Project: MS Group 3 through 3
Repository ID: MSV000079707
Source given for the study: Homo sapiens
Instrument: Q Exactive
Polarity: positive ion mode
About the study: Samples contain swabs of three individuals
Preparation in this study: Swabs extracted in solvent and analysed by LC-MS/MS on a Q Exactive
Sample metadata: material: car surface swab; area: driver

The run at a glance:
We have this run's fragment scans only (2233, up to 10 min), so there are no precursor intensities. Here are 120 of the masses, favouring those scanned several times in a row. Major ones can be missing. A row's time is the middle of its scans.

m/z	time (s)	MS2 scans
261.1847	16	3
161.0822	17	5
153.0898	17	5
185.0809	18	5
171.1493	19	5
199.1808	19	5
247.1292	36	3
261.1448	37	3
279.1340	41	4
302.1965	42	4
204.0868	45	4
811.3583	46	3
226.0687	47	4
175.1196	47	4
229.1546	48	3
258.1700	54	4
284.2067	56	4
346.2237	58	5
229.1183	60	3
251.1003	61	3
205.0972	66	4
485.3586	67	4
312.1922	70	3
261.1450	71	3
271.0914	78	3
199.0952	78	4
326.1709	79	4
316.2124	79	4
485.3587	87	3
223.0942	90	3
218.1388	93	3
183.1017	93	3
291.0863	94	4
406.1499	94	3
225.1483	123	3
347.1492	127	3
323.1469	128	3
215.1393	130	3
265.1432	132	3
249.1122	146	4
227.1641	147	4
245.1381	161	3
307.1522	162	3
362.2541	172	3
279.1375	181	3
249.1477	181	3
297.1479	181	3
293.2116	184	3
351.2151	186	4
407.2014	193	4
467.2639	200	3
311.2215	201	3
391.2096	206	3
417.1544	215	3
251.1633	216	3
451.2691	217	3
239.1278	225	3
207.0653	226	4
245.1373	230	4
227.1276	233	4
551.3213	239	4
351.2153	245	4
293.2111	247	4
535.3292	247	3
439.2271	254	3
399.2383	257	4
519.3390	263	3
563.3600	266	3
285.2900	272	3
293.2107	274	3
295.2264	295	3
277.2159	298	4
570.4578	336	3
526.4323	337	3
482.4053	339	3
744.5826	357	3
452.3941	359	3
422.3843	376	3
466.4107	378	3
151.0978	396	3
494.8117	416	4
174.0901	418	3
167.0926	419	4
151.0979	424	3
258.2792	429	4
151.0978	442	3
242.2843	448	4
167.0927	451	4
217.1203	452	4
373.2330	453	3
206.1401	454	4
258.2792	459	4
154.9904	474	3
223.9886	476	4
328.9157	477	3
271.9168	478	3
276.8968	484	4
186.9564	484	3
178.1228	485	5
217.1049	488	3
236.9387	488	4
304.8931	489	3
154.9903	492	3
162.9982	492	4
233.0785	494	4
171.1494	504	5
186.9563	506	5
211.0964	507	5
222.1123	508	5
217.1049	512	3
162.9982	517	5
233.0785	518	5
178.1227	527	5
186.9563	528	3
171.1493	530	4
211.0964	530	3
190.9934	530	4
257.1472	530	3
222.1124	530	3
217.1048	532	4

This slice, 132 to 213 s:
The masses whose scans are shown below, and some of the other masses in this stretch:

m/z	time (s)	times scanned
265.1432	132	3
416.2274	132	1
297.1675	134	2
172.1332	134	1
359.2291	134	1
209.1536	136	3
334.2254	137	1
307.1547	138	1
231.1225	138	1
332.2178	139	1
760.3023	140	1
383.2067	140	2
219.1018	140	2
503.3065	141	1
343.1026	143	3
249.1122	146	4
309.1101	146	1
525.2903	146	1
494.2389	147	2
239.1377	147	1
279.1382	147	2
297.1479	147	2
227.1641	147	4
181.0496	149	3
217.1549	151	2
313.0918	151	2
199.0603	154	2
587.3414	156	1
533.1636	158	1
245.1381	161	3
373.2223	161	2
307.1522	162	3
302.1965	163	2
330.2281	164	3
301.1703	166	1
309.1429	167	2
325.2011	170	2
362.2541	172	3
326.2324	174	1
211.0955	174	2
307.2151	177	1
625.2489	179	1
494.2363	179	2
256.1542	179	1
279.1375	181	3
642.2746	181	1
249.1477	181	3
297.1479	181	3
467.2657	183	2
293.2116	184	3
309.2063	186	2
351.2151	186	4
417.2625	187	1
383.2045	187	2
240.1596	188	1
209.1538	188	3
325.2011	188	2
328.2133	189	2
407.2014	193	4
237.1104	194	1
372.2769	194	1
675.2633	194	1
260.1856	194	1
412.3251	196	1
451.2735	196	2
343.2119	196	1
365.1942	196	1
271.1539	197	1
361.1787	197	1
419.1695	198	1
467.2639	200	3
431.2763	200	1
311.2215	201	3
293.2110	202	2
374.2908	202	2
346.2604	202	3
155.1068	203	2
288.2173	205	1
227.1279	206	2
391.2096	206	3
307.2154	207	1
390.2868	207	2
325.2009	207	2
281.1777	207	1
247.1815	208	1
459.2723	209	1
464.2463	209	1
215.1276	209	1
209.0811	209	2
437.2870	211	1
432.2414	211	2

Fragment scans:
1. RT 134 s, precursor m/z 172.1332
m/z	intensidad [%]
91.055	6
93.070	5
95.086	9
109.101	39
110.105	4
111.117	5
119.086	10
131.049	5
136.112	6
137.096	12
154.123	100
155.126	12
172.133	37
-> The ion is C9H18NO2+. Estimated probability 1.00.
Fragment ions: 172.133: C9H18NO2+ (precursor) | 154.123: C9H16NO+ | 137.096: C9H13O+ | 136.112: C9H14N+ | 119.086: C9H11+ | 111.117: C8H15+ | 109.101: C8H13+ | 95.086: C7H11+ | 93.070: C7H9+ | 91.055: C7H7+

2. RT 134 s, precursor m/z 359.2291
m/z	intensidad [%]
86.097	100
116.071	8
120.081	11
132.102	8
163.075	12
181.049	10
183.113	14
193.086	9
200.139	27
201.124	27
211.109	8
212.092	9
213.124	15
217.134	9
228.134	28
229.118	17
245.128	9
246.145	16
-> Tentatively Leu-Asn-Ile, CCC(C)C(NC(=O)C(CC(N)=O)NC(=O)C(N)CC(C)C)C(=O)O or a related isomer (C16H30N4O5, [M+H]+). Estimated probability 0.51.
Fragment ions: 246.145: C10H20N3O4+ | 245.128: C14H17N2O2+ | 229.118: C10H17N2O4+ | 228.134: C10H18N3O3+ | 217.134: C13H17N2O+ | 213.124: C10H17N2O3+ | 212.092: C10H14NO4+ | 211.109: C10H15N2O3+ | 201.124: C9H17N2O3+ | 200.139: C9H18N3O2+ | 193.086: C11H13O3+ | 183.113: C9H15N2O2+ | 181.049: C9H9O4+ | 163.075: C10H11O2+ | 132.102: C6H14NO2+ | 120.081: C8H10N+ | 116.071: C5H10NO2+ | 86.097: C5H12N+
Candidates for C16H30N4O5 [M+H]+, with the chance of each: Leu-Asn-Ile, CCC(C)C(NC(=O)C(CC(N)=O)NC(=O)C(N)CC(C)C)C(=O)O (0.16) | Ile-Asn-Ile, CCC(C)C(N)C(=O)NC(CC(N)=O)C(=O)NC(C(=O)O)C(C)CC (0.12) | Ile-Asn-Leu, CCC(C)C(N)C(=O)NC(CC(N)=O)C(=O)NC(CC(C)C)C(=O)O (0.07) | Leu-Asn-Leu, CC(C)CC(N)C(=O)NC(CC(N)=O)C(=O)NC(CC(C)C)C(=O)O (0.06) | not listed (0.59)

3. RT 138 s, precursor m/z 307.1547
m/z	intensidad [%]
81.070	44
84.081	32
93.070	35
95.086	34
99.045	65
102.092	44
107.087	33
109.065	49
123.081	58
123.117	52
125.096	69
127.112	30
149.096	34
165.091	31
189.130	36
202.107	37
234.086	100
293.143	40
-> Fragments with one fitting formula: 127.112 C8H15O+, 123.117 C9H15+, 109.065 C7H9O+, 102.092 C5H12NO+, 99.045 C5H7O2+, 95.086 C7H11+, 93.070 C7H9+, 84.081 C5H10N+, 81.070 C6H9+. Commonly read as 84.081 (lysine or pipecolate immonium), though other structures fit.

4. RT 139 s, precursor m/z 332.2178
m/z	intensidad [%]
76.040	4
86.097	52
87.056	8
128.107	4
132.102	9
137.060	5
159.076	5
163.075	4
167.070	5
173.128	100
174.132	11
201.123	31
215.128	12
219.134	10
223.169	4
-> Ion C15H30N3O5+, likely [M+H]+ of C15H29N3O5; structure open. Estimated probability 0.81.
Fragment ions: 223.169: C14H23O2+ | 219.134: C9H19N2O4+ | 215.128: C11H19O4+ | 201.123: C9H17N2O3+ | 173.128: C8H17N2O2+ | 167.070: C9H11O3+ | 163.075: C10H11O2+ | 159.076: C6H11N2O3+ | 137.060: C8H9O2+ | 132.102: C6H14NO2+ | 128.107: C7H14NO+ | 87.056: C3H7N2O+ | 86.097: C5H12N+ | 76.040: C2H6NO2+

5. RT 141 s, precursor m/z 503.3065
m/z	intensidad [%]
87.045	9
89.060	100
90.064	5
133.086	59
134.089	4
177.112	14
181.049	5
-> [M+H]+, C22H46O12, OCCOCCOCCOCCOCCOCCOCCOCCOCCOCCOCCO, undecaethylene glycol [level 2].
Fragment ions: 177.112: C8H17O4+ | 133.086: C6H13O3+ | 89.060: C4H9O2+ | 87.045: C4H7O2+

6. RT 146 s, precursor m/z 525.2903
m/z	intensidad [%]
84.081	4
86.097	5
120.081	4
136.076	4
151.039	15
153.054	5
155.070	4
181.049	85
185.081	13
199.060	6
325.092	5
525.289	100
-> Elutes with scan 5, and together they fit one molecule, C22H46O12, as [M+H]+ there and [M+Na]+ here. That would make the ion C22H46NaO12+.
Fragment ions: 525.289: C22H46NaO12+ (precursor) | 199.060: C9H11O5+ | 185.081: C9H13O4+ | 181.049: C9H9O4+ | 155.070: C8H11O3+ | 153.054: C8H9O3+ | 151.039: C8H7O3+

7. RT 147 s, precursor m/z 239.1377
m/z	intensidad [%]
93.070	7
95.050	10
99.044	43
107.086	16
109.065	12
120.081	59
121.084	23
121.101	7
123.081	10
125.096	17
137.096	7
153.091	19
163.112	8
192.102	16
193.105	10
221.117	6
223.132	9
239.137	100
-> Fragments with one fitting formula: 121.101 C9H13+, 120.081 C8H10N+, 109.065 C7H9O+, 107.086 C8H11+, 99.044 C5H7O2+, 95.050 C6H7O+, 93.070 C7H9+. Commonly read as 120.081 (phenylalanine immonium), though other structures fit.

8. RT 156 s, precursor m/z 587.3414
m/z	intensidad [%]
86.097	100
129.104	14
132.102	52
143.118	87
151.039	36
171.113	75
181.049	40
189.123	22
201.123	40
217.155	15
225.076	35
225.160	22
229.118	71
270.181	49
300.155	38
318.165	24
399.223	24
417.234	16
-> Best ion formula, uncertain: C26H47N6O9+. Estimated probability 0.57.
Fragment ions: 417.234: C18H33N4O7+ | 399.223: C18H31N4O6+ | 318.165: C13H24N3O6+ | 300.155: C13H22N3O5+ | 270.181: C13H24N3O3+ | 229.118: C10H17N2O4+ | 225.160: C12H21N2O2+ | 225.076: C11H13O5+ | 217.155: C10H21N2O3+ | 201.123: C9H17N2O3+ | 189.123: C8H17N2O3+ | 181.049: C9H9O4+ | 171.113: C8H15N2O2+ | 151.039: C8H7O3+ | 143.118: C7H15N2O+ | 132.102: C6H14NO2+ | 86.097: C5H12N+

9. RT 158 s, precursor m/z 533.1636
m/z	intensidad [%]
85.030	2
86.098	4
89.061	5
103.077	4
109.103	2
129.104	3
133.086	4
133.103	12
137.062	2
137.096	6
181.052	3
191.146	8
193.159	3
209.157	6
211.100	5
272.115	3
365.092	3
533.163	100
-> Fragments with one fitting formula: 137.096 C9H13O+, 133.086 C6H13O3+. Commonly read as 133.086 (polyethylene glycol unit), though other structures fit.

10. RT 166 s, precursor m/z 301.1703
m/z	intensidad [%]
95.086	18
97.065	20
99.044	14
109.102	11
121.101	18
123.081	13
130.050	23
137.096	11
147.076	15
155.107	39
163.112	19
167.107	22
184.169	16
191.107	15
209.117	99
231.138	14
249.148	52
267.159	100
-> Fragments with one fitting formula: 121.101 C9H13+, 109.102 C8H13+, 99.044 C5H7O2+, 97.065 C6H9O+, 95.086 C7H11+.

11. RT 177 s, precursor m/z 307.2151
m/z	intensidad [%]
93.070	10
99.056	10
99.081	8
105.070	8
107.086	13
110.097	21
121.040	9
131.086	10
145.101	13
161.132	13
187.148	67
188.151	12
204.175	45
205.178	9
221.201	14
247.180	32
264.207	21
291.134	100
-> Fragments with one fitting formula: 161.132 C12H17+, 145.101 C11H13+, 131.086 C10H11+, 110.097 C7H12N+, 107.086 C8H11+, 105.070 C8H9+, 99.081 C6H11O+, 99.056 C4H7N2O+, 93.070 C7H9+.

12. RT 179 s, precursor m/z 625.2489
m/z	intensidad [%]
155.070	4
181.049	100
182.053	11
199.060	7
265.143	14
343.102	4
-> Tentatively COc1cc(C(=O)OCC2OC(OC3CC4(C)COC(C)(C3)C4(O)C=CC(C)=CC(=O)O)C(O)C(O)C2O)cc(OC)c1O or a related isomer (C30H40O14, [M+H]+). Estimated probability 0.64. Likely class: Tannins.
Fragment ions: 343.102: C15H19O9+ | 265.143: C15H21O4+ | 199.060: C9H11O5+ | 181.049: C9H9O4+ | 155.070: C8H11O3+

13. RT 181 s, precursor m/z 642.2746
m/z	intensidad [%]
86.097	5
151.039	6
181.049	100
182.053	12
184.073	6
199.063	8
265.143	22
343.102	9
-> Comes out with scan 12, and the two masses fit one molecule, C30H40O14, as [M+H]+ there and [M+NH4]+ here. Tentatively COc1cc(C(=O)OCC2OC(OC3CC4(C)COC(C)(C3)C4(O)C=CC(C)=CC(=O)O)C(O)C(O)C2O)cc(OC)c1O or a related isomer (C30H40O14, [M+NH4]+). Estimated probability 0.56.
Fragment ions: 343.102: C15H19O9+ | 265.143: C15H21O4+ | 181.049: C9H9O4+ | 151.039: C8H7O3+

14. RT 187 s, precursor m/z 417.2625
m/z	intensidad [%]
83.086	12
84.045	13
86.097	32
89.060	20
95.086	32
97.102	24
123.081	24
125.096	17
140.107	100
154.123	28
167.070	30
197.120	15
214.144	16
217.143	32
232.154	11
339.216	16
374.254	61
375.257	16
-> Precursor loses C6H6 to 339.216. Fragments with one fitting formula: 154.123 C9H16NO+, 97.102 C7H13+, 95.086 C7H11+, 89.060 C4H9O2+, 86.097 C5H12N+, 84.045 C4H6NO+, 83.086 C6H11+. Commonly read as 89.060 (polyethylene glycol unit), 86.097 (leucine or isoleucine immonium), though other structures fit.

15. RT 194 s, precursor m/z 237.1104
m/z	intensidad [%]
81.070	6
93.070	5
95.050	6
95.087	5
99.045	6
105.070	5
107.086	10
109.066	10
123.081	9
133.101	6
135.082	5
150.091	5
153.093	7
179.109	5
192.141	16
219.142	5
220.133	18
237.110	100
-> Fragments with one fitting formula: 133.101 C10H13+, 107.086 C8H11+, 99.045 C5H7O2+, 95.050 C6H7O+, 93.070 C7H9+, 81.070 C6H9+.

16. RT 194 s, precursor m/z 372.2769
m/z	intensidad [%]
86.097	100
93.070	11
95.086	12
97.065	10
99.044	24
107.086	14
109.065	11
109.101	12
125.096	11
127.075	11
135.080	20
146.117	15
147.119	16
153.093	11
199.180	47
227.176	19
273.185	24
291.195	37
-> Fragments with one fitting formula: 109.101 C8H13+, 109.065 C7H9O+, 107.086 C8H11+, 99.044 C5H7O2+, 97.065 C6H9O+, 95.086 C7H11+, 93.070 C7H9+, 86.097 C5H12N+. Commonly read as 86.097 (leucine or isoleucine immonium), though other structures fit.

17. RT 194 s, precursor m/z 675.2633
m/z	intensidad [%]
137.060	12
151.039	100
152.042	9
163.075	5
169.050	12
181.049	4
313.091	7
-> Tentatively COc1cc(CC(CO)C(CO)Cc2ccc(OC3OC(COC(=O)c4ccc(O)c(OC)c4)C(O)C(O)C3O)c(OC)c2)ccc1O or a related isomer (C34H42O14, [M+H]+). Estimated probability 0.52.
Fragment ions: 313.091: C14H17O8+ | 181.049: C9H9O4+ | 169.050: C8H9O4+ | 163.075: C10H11O2+ | 151.039: C8H7O3+ | 137.060: C8H9O2+
Candidates for C34H42O14 [M+H]+, with the chance of each: COc1cc(CC(CO)C(CO)Cc2ccc(OC3OC(COC(=O)c4ccc(O)c(OC)c4)C(O)C(O)C3O)c(OC)c2)ccc1O (0.41) | not listed (0.59)

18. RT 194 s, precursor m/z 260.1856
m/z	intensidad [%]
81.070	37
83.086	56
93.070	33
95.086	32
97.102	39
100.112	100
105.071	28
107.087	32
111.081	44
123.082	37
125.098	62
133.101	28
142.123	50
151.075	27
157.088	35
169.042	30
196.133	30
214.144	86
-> Best ion formula, uncertain: C13H26NO4+.

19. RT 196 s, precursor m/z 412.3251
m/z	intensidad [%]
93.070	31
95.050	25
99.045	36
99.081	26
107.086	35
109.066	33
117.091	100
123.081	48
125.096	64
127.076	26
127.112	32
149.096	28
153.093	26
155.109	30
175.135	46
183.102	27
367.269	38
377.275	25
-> Fragments with one fitting formula: 149.096 C10H13O+, 127.112 C8H15O+, 127.076 C7H11O2+, 117.091 C6H13O2+, 107.086 C8H11+, 99.081 C6H11O+, 99.045 C5H7O2+, 95.050 C6H7O+, 93.070 C7H9+.

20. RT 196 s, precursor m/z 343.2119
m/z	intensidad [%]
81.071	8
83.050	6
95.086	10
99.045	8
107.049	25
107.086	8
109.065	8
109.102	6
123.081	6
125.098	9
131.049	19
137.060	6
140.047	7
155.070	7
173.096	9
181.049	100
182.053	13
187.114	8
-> Best ion formula, uncertain: C18H31O6+. This ion alone may not settle the call. Estimated probability 0.76.
Fragment ions: 181.049: C9H9O4+ | 173.096: C12H13O+ | 155.070: C8H11O3+ | 137.060: C8H9O2+ | 131.049: C9H7O+ | 109.102: C8H13+ | 109.065: C7H9O+ | 107.086: C8H11+ | 107.049: C7H7O+ | 99.045: C5H7O2+ | 95.086: C7H11+ | 83.050: C5H7O+

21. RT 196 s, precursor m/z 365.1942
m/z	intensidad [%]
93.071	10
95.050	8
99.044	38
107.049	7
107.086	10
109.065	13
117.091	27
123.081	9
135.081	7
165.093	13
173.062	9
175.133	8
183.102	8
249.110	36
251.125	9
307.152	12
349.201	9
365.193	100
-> Best ion formula, uncertain: C18H30NaO6+. This ion alone may not settle the call. Estimated probability 0.78.
Fragment ions: 365.193: C18H30NaO6+ (precursor) | 307.152: C15H24NaO5+ | 251.125: C12H20NaO4+ | 249.110: C12H18NaO4+ | 183.102: C10H15O3+ | 175.133: C9H19O3+ | 135.081: C9H11O+ | 117.091: C6H13O2+ | 109.065: C7H9O+ | 107.086: C8H11+ | 107.049: C7H7O+ | 99.044: C5H7O2+ | 95.050: C6H7O+

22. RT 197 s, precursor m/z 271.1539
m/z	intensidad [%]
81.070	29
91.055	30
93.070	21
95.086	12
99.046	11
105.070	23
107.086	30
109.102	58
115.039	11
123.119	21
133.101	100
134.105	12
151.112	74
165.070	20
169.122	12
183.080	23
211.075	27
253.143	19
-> Precursor loses H2O to 253.143, C6H10O5 to 109.102. Formula candidates: C14H23O5+, score 0.90. If right, neutral C14H22O5, [M+H]+. If C14H23O5+: fragment formulas: 253.143 C14H21O4+, 183.080 C13H11O+, 169.122 C10H17O2+, 151.112 C10H15O+, 133.101 C10H13+, 115.039 C5H7O3+, 109.102 C8H13+, 107.086 C8H11+, 105.070 C8H9+, 95.086 C7H11+, 93.070 C7H9+, 91.055 C7H7+, 81.070 C6H9+.

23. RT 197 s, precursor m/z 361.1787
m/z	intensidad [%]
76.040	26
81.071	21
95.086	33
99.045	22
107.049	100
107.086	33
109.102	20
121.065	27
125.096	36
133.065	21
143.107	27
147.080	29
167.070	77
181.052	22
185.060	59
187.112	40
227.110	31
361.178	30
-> Fragments with one fitting formula: 121.065 C8H9O+, 109.102 C8H13+, 107.086 C8H11+, 107.049 C7H7O+, 99.045 C5H7O2+, 95.086 C7H11+, 81.071 C6H9+, 76.040 C2H6NO2+. Formula candidates: C16H29N2O5S+, score 0.16.

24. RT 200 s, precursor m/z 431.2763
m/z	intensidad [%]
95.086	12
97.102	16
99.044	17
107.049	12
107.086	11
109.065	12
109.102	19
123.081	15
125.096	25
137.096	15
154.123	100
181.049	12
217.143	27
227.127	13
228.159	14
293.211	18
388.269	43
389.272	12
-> Best ion formula, uncertain: C24H40NaO5+. The call may need more than this one scan. Estimated probability 0.57.
Fragment ions: 293.211: C18H29O3+ | 227.127: C12H19O4+ | 217.143: C11H21O4+ | 181.049: C9H9O4+ | 137.096: C9H13O+ | 109.102: C8H13+ | 109.065: C7H9O+ | 107.086: C8H11+ | 107.049: C7H7O+ | 99.044: C5H7O2+ | 97.102: C7H13+ | 95.086: C7H11+
Candidates for C24H40O5 [M+Na]+, with the chance of each: CC(C(=O)OCCO)C1CCC2C3C(O)CC4CC(O)CCC4(C)C3CCC12C (0.09) | Haemulcholate, CC(C(O)CC(=O)O)C1CCC2C3C(O)CC4CC(O)CCC4(C)C3CCC12C (0.03) | not listed (0.88)

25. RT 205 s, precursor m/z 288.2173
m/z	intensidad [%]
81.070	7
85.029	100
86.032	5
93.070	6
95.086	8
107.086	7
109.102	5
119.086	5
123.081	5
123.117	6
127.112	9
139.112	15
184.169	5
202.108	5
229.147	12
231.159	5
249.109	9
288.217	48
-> The ion is C15H30NO4+. Estimated probability 1.00.
Fragment ions: 288.217: C15H30NO4+ (precursor) | 231.159: C12H23O4+ | 202.108: C9H16NO4+ | 184.169: C11H22NO+ | 139.112: C9H15O+ | 127.112: C8H15O+ | 123.117: C9H15+ | 119.086: C9H11+ | 109.102: C8H13+ | 107.086: C8H11+ | 95.086: C7H11+ | 93.070: C7H9+ | 85.029: C4H5O2+ | 81.070: C6H9+

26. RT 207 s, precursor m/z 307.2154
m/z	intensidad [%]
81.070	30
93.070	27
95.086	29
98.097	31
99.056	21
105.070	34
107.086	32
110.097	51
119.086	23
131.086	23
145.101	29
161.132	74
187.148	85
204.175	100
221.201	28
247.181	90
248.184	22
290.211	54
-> Fragments with one fitting formula: 161.132 C12H17+, 145.101 C11H13+, 131.086 C10H11+, 119.086 C9H11+, 110.097 C7H12N+, 107.086 C8H11+, 105.070 C8H9+, 99.056 C4H7N2O+, 98.097 C6H12N+, 95.086 C7H11+, 93.070 C7H9+, 81.070 C6H9+.

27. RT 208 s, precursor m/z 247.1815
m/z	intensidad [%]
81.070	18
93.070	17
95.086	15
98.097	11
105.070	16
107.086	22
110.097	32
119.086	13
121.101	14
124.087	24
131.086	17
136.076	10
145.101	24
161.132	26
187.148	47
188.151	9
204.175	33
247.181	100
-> Formula candidates: C15H23N2O+, score 0.55. If C15H23N2O+: fragments: 204.175 C14H22N+, 187.148 C14H19+, 161.132 C12H17+, 145.101 C11H13+, 136.076 C8H10NO+, 131.086 C10H11+, 121.101 C9H13+, 119.086 C9H11+, 110.097 C7H12N+, 107.086 C8H11+, 105.070 C8H9+, 98.097 C6H12N+, 95.086 C7H11+, 93.070 C7H9+, 81.070 C6H9+.

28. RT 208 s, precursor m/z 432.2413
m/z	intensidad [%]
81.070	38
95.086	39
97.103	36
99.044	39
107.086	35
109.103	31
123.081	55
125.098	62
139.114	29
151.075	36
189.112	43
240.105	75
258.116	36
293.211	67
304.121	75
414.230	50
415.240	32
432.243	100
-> Ion C21H38NO6S+, likely [M+H]+ of C21H37NO6S; structure open. Estimated probability 0.75.
Fragment ions: 432.243: C21H38NO6S+ (precursor) | 415.240: C21H37NO5S+• | 414.230: C21H36NO5S+ | 304.121: C13H22NO5S+ | 293.211: C18H29O3+ | 258.116: C12H20NO3S+ | 240.105: C12H18NO2S+ | 189.112: C9H17O4+ | 151.075: C9H11O2+ | 107.086: C8H11+ | 99.044: C5H7O2+ | 95.086: C7H11+ | 81.070: C6H9+

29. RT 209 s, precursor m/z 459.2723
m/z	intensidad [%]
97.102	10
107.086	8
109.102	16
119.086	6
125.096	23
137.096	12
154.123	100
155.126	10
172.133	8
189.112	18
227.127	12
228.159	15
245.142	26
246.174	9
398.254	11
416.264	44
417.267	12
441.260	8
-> Ion C22H39N2O8+, likely [M+H]+ of C22H38N2O8; structure open. Estimated probability 0.93.
Fragment ions: 441.260: C22H37N2O7+ | 416.264: C21H38NO7+ | 398.254: C21H36NO6+ | 245.142: C15H19NO2+• | 228.159: C12H22NO3+ | 227.127: C12H19O4+ | 189.112: C9H17O4+ | 172.133: C9H18NO2+ | 154.123: C9H16NO+ | 137.096: C9H13O+ | 119.086: C9H11+ | 109.102: C8H13+ | 107.086: C8H11+ | 97.102: C7H13+

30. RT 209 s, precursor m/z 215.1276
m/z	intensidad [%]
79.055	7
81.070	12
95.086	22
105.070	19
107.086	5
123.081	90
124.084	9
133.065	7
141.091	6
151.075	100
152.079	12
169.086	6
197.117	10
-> The ion is C11H19O4+. Estimated probability 1.00.
Fragment ions: 197.117: C11H17O3+ | 169.086: C9H13O3+ | 151.075: C9H11O2+ | 141.091: C8H13O2+ | 133.065: C9H9O+ | 107.086: C8H11+ | 105.070: C8H9+ | 95.086: C7H11+ | 81.070: C6H9+ | 79.055: C6H7+

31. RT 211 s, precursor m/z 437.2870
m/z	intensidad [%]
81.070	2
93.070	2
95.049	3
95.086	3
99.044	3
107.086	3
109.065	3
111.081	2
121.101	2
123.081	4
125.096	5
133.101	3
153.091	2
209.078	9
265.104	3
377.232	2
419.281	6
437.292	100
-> Fragments with one fitting formula: 133.101 C10H13+, 121.101 C9H13+, 111.081 C7H11O+, 109.065 C7H9O+, 107.086 C8H11+, 99.044 C5H7O2+, 95.086 C7H11+, 95.049 C6H7O+, 93.070 C7H9+, 81.070 C6H9+.

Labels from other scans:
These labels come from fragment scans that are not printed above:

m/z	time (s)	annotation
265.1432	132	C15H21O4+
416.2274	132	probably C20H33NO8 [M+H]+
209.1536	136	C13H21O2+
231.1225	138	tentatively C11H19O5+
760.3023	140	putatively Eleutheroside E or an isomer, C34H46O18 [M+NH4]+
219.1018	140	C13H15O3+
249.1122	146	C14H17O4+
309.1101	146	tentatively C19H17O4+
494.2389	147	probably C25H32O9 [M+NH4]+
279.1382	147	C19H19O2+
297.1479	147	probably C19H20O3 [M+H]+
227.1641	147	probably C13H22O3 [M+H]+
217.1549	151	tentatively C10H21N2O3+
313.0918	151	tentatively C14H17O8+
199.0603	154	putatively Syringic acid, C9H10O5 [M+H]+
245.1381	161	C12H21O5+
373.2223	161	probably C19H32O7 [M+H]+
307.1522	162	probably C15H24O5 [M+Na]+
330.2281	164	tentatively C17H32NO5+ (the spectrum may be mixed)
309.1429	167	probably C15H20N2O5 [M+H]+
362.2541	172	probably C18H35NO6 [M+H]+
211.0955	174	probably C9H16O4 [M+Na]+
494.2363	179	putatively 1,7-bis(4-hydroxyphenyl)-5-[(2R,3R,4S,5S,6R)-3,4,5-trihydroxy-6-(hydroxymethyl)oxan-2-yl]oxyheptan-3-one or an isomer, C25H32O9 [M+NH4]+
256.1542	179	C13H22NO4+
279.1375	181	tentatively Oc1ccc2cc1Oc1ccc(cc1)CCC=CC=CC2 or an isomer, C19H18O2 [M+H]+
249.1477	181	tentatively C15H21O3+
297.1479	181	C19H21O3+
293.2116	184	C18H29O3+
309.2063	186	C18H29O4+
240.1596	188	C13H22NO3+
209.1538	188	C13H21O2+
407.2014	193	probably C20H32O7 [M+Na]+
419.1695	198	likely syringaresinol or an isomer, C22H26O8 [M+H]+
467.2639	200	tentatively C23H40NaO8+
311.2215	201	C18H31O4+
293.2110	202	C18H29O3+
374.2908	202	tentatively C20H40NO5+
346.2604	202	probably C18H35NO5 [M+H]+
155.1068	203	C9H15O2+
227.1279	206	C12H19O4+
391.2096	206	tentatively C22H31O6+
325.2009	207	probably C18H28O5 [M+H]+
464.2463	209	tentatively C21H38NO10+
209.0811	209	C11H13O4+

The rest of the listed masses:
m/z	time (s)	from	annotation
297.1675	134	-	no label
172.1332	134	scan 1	C9H18NO2+
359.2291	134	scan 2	tentatively Leu-Asn-Ile or an isomer, C16H30N4O5 [M+H]+
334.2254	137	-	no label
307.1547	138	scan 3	no label
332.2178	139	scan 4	probably C15H29N3O5 [M+H]+
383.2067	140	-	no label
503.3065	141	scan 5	putatively undecaethylene glycol, C22H46O12 [M+H]+, usually a lab contaminant
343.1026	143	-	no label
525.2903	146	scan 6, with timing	probably [M+Na]+ of the molecule that gives 503.3065 (putatively undecaethylene glycol), usually a lab contaminant
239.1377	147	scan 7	no label
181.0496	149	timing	probably [M+H-H2O]+ of the molecule that gives 199.0603 (putatively Syringic acid)
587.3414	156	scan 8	tentatively C26H47N6O9+
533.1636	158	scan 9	no label
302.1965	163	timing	probably [M+NH4]+ of the molecule that gives 307.1522 (C15H24O5)
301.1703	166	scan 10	no label
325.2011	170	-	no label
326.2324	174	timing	probably [M+H-2H2O]+ of the molecule that gives 362.2541 (C18H35NO6)
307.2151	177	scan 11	no label
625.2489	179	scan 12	tentatively COc1cc(C(=O)OCC2OC(OC3CC4(C)COC(C)(C3)C4(O)C=CC(C)=CC(=O)O)C(O)C(O)C2O)cc(OC)c1O or an isomer, C30H40O14 [M+H]+
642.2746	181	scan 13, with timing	probably [M+NH4]+ of the molecule that gives 625.2489 (C30H40O14)
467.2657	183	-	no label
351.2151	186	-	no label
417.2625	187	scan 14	no label
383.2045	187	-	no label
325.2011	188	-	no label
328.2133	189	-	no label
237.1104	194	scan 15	no label
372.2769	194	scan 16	no label
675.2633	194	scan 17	tentatively COc1cc(CC(CO)C(CO)Cc2ccc(OC3OC(COC(=O)c4ccc(O)c(OC)c4)C(O)C(O)C3O)c(OC)c2)ccc1O or an isomer, C34H42O14 [M+H]+
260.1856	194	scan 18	tentatively C13H26NO4+
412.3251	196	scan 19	no label
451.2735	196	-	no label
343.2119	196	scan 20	tentatively C18H31O6+
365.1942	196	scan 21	tentatively C18H30NaO6+
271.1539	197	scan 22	no label
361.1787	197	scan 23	no label
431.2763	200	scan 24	tentatively C24H40NaO5+
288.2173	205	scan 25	C15H30NO4+
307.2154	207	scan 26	no label
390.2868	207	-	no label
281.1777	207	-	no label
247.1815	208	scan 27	no label
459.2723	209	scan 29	probably C22H38N2O8 [M+H]+
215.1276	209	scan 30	C11H19O4+
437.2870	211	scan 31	no label
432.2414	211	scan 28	probably C21H37NO6S [M+H]+

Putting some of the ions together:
- At 141 s, 2 masses probably come from one molecule, putatively undecaethylene glycol (C22H46O12), usually a lab contaminant: 503.3065 [M+H]+ and 525.2903 [M+Na]+.
- At 154 s, 2 masses probably come from one molecule, putatively Syringic acid (C9H10O5): 199.0603 [M+H]+ and 181.0496 [M+H-H2O]+.
- At 162 s, 2 masses probably come from one molecule, C15H24O5: 307.1522 [M+Na]+ and 302.1965 [M+NH4]+.
- At 172 s, 2 masses probably come from one molecule, C18H35NO6: 362.2541 [M+H]+ and 326.2324 [M+H-2H2O]+.
- At 179 s, 2 masses probably come from one molecule, tentatively COc1cc(C(=O)OCC2OC(OC3CC4(C)COC(C)(C3)C4(O)C=CC(C)=CC(=O)O)C(O)C(O)C2O)cc(OC)c1O or an isomer (C30H40O14): 625.2489 [M+H]+ and 642.2746 [M+NH4]+.